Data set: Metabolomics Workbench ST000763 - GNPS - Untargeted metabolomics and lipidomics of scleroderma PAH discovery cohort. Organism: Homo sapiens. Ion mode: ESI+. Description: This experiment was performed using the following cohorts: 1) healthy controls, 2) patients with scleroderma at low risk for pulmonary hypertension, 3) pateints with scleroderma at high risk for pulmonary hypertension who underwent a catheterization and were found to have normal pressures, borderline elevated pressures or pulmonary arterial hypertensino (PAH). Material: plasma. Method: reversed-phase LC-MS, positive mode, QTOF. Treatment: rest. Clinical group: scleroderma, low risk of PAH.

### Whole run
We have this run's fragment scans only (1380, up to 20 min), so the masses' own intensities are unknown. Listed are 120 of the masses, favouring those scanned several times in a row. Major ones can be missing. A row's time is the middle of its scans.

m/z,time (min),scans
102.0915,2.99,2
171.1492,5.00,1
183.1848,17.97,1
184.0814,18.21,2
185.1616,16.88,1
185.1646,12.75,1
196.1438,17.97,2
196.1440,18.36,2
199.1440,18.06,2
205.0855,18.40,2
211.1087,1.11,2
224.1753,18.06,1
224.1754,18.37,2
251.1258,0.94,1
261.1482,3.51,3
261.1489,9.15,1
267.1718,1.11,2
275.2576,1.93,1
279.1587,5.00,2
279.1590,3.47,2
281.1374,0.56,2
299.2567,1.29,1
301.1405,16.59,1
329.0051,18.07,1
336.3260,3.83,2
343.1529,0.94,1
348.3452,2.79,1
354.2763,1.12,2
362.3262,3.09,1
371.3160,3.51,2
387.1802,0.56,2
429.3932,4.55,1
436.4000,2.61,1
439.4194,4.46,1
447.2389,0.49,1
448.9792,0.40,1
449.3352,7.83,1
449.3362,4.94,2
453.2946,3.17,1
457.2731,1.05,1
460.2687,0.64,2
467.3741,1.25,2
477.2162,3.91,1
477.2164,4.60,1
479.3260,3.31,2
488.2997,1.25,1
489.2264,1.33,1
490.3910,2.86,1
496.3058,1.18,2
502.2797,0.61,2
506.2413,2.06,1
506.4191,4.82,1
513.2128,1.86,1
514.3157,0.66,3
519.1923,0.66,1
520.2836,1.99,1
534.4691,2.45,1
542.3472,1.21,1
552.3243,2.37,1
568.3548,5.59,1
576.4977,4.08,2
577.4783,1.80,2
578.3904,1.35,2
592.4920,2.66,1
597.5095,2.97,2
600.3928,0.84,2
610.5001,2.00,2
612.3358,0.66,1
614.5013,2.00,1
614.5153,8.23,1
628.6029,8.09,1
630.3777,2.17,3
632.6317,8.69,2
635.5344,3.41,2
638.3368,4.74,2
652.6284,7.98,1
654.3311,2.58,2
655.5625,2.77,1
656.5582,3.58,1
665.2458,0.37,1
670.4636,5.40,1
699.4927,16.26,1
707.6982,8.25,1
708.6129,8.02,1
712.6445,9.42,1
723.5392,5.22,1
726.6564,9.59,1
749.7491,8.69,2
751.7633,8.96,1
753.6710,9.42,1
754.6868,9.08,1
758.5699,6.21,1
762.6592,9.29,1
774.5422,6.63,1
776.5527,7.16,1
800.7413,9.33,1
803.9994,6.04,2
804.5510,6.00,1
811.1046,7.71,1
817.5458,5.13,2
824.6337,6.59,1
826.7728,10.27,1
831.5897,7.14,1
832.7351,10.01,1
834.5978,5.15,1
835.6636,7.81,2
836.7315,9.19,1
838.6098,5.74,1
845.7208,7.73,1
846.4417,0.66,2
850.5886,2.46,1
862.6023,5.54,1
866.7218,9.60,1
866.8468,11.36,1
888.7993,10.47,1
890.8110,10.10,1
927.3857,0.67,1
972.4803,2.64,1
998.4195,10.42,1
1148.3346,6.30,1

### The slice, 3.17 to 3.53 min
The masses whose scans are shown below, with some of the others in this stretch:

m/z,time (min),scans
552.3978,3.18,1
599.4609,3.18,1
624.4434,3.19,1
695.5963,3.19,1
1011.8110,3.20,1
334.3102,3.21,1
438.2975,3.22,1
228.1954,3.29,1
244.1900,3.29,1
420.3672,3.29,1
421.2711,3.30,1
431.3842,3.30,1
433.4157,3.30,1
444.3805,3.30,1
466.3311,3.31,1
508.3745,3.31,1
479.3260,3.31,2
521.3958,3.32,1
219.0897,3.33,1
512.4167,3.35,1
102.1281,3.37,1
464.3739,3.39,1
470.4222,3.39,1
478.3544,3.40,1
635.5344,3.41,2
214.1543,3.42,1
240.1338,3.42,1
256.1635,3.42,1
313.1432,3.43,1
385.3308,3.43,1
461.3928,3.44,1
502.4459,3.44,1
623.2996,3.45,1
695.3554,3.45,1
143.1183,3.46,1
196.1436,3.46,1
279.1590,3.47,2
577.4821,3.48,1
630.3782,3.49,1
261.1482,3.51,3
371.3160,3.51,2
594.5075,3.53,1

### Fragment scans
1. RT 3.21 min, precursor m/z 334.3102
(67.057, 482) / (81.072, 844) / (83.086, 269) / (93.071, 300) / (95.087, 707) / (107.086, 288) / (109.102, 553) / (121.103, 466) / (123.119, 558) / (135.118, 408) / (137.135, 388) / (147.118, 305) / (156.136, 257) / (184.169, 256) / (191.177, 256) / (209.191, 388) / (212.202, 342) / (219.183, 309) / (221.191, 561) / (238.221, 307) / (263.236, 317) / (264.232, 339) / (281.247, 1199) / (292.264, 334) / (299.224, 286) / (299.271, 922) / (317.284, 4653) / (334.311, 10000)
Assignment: Best ion formula, uncertain: C22H40NO+. A better scan would help confirm this.
Peaks: 83.086: C6H11+; 107.086: C8H11+; 109.102: C8H13+; 135.118: C10H15+ (C12H25NO lost); 184.169: C11H22NO+ (C11H18 lost); 209.191: C14H25O+ (C8H15N lost); 212.202: C13H26NO+ (C9H14 lost); 221.191: C15H25O+ (C7H15N lost); 263.236: C18H31O+ (C4H9N lost); 264.232: C17H30NO+ (C5H10 lost); 292.264: C19H34NO+ (C3H6 lost); 317.284: C22H37O+ (NH3 lost); 334.311: C22H40NO+ (precursor)

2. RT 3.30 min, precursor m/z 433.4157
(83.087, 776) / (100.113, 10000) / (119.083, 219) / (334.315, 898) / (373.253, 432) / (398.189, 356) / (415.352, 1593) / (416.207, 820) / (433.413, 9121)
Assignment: Small ions: 100.113 C6H14N+, 83.087 C6H11+. Tentative formulas, best first: C28H53N2O+, score 0.40. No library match.

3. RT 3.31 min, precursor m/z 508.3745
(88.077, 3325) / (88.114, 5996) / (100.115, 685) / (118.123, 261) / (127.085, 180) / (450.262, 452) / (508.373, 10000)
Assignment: Best ion formula, uncertain: C28H55KNO4+. This ion alone may not settle the call.

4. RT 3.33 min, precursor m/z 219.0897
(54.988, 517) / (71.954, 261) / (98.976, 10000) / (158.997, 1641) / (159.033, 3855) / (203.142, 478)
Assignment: Likely metal adduct ion.

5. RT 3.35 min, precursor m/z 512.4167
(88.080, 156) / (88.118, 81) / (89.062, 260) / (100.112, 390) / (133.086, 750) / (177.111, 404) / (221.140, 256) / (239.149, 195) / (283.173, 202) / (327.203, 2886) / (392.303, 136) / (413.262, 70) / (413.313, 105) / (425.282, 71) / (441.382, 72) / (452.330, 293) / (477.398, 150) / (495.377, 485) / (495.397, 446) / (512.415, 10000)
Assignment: Likely formula C26H54O8 ([M+NH4]+, ion C26H58NO8+). Class: Organooxygen compounds.
Peaks: 133.086: C6H13O3+; 177.111: C8H17O4+; 239.149: C10H23O6+; 327.203: C14H31O8+ (C12H27N lost); 512.415: C26H58NO8+ (precursor)
Possible structures for C26H54O8 [M+NH4]+ (probability): Dodecylheptaglycol, CCCCCCCCCCCCOCCOCCOCCOCCOCCOCCOCCO (14%); CCCCCCCCCCC(C)OCCOCCOCCOCCOCCOCCOCCO (in silico) (7%); CCCCCCCC(CCCC)OCCOCCOCCOCCOCCOCCOCCO (6%); other (73%)

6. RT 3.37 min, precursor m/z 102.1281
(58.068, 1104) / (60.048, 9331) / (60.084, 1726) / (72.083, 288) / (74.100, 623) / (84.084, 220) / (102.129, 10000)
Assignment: Best ion formula, uncertain: C6H16N+.

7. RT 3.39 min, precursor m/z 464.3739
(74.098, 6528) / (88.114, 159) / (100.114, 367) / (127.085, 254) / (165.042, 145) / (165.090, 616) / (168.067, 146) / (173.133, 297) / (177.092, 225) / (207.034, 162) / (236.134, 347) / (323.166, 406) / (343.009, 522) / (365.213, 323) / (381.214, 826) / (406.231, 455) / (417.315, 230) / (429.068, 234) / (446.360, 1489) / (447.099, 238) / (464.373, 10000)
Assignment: Best ion formula, uncertain: C28H50NO4+. A better scan would help confirm this.

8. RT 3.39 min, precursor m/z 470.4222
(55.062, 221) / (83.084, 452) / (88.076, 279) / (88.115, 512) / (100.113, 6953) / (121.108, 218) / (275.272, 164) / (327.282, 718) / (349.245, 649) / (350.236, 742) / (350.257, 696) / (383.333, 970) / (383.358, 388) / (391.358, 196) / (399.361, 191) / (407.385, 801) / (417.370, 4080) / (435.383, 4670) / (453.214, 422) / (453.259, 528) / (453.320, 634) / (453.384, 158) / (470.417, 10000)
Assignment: Ion formula C28H56NO4+; adduct and structure open. A better scan would help confirm this.

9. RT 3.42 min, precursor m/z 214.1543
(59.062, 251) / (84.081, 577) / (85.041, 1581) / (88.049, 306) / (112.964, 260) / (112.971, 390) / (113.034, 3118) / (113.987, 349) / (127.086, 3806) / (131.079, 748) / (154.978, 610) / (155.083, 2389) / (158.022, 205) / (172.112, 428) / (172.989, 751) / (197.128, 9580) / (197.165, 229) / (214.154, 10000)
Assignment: Best ion formula, uncertain: C10H20N3O2+. A better scan would help confirm this.
Peaks: 84.081: C5H10N+ (C5H10N2O2 lost); 113.034: C4H5N2O2+ (C6H15N lost); 127.086: C6H11N2O+ (C4H9NO lost); 197.128: C10H17N2O2+ (NH3 lost); 214.154: C10H20N3O2+ (precursor)

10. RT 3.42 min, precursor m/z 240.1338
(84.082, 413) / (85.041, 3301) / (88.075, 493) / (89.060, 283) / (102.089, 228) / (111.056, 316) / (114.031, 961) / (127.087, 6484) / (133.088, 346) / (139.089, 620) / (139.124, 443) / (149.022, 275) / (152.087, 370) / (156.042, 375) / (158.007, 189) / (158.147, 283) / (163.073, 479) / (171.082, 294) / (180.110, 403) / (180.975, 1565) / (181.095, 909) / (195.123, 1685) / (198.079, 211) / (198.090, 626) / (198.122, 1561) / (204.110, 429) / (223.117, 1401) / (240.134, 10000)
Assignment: Best ion formula, uncertain: C11H18N3O3+. A better scan would help confirm this.

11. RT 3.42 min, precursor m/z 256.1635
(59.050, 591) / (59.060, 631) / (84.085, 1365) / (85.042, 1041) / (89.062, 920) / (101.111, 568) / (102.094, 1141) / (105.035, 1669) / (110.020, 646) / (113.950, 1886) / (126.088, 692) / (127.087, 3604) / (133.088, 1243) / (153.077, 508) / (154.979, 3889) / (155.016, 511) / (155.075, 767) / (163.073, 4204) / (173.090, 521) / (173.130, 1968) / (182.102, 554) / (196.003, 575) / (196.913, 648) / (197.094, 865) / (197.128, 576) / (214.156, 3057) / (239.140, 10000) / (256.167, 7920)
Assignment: Best ion formula, uncertain: C12H22N3O3+. A better scan would help confirm this.

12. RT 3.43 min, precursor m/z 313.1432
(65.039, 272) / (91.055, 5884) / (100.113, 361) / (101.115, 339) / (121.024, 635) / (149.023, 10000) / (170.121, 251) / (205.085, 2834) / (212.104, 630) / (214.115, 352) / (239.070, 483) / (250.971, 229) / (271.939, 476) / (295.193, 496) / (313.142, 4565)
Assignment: [M+H]+ of C19H20O4; probably Benzyl butyl phthalate, CCCCOC(=O)c1ccccc1C(=O)OCc1ccccc1 or a near isomer. Class: Benzene and substituted derivatives.
Peaks: 91.055: C7H7+; 149.023: C8H5O3+ (C11H16O lost); 205.085: C12H13O3+ (C7H8O lost); 239.070: C15H11O3+ (C4H10O lost); 313.142: C19H21O4+ (precursor)
Possible structures for C19H20O4 [M+H]+ (probability): Benzyl butyl phthalate, CCCCOC(=O)c1ccccc1C(=O)OCc1ccccc1 (44%); other (56%)

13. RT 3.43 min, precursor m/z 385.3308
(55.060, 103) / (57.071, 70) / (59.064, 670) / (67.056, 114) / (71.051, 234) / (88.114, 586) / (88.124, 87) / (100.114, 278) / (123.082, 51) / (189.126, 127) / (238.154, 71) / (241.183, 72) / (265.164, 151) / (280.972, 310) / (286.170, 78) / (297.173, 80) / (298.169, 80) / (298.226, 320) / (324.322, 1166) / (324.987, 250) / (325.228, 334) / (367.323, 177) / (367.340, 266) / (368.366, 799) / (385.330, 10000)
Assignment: Best ion formula, uncertain: C23H45O4+. This ion alone may not settle the call.

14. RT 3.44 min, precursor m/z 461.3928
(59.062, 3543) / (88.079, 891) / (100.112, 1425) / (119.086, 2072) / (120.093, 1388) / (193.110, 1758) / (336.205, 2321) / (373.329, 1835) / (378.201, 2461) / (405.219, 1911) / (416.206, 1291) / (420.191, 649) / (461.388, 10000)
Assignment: Small ions: 119.086 C9H11+, 100.112 C6H14N+. Formula: undetermined. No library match.

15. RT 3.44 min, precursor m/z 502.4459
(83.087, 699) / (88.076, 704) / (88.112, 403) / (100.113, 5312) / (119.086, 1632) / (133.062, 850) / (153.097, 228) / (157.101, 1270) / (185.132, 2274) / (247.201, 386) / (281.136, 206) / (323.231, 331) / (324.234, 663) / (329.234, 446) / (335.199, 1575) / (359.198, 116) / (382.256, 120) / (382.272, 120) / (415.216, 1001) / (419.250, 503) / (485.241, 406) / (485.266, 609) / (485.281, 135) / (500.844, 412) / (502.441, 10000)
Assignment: Small ions: 157.101 C12H13+, 119.086 C9H11+, 88.112 C5H14N+, 88.076 C4H10NO+, 83.087 C6H11+. Formula: undetermined. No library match.

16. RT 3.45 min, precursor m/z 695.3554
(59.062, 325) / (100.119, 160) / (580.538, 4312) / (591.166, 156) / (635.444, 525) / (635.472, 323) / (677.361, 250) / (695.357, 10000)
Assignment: Best ion formula, uncertain: C35H57N2O8P2+. This ion alone may not settle the call.

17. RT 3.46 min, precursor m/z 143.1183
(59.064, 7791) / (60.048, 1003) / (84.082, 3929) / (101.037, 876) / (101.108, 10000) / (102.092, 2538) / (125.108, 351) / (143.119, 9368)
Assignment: Likely formula C7H14N2O ([M+H]+, ion C7H15N2O+).

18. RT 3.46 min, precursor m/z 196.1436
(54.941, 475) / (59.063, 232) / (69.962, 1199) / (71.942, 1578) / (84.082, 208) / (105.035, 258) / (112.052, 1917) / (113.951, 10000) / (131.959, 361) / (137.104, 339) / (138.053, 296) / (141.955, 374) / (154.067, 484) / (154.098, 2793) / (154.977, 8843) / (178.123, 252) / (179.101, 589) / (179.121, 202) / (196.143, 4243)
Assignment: Best ion formula, uncertain: C10H18N3O+. This ion alone may not settle the call. Some main peaks are unassigned, so the spectrum may be mixed.

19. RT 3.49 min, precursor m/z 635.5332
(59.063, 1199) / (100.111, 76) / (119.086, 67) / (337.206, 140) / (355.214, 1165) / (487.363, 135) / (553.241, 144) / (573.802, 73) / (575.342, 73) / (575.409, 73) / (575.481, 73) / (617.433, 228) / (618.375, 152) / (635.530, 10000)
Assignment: Small ions: 119.086 C9H11+, 100.111 C6H14N+. Formula: undetermined. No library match.

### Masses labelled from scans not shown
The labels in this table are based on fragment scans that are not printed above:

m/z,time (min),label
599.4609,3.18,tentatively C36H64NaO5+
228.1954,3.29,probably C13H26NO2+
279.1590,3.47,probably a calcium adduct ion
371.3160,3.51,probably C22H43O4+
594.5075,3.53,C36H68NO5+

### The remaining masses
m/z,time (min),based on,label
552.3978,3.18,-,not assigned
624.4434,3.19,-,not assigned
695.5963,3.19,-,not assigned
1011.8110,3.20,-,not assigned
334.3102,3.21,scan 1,tentatively C22H40NO+
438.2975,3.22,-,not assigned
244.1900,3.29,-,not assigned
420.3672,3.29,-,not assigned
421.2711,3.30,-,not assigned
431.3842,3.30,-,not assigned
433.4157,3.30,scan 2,not assigned
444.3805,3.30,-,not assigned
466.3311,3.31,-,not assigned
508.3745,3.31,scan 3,tentatively C28H55KNO4+
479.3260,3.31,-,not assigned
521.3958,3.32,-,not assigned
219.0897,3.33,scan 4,probably a metal adduct ion
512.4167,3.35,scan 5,probably C26H54O8 [M+NH4]+
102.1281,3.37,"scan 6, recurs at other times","tentatively C6H16N+ (perhaps background, or a peak's tail)"
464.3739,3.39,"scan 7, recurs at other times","tentatively C28H50NO4+ (perhaps background, or a peak's tail)"
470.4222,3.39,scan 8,probably C28H56NO4+
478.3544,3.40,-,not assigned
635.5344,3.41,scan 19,not assigned
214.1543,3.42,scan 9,tentatively C10H20N3O2+
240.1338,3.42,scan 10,tentatively C11H18N3O3+
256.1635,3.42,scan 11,tentatively C12H22N3O3+
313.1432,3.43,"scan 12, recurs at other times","likely Benzyl butyl phthalate or an isomer, C19H20O4 [M+H]+, usually a lab contaminant (perhaps background, or a peak's tail)"
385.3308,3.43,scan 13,tentatively C23H45O4+
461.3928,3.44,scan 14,not assigned
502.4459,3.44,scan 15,not assigned
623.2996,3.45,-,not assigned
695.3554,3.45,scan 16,tentatively C35H57N2O8P2+
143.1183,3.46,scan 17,probably C7H14N2O [M+H]+
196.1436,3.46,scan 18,tentatively C10H18N3O+ (the spectrum may be mixed)
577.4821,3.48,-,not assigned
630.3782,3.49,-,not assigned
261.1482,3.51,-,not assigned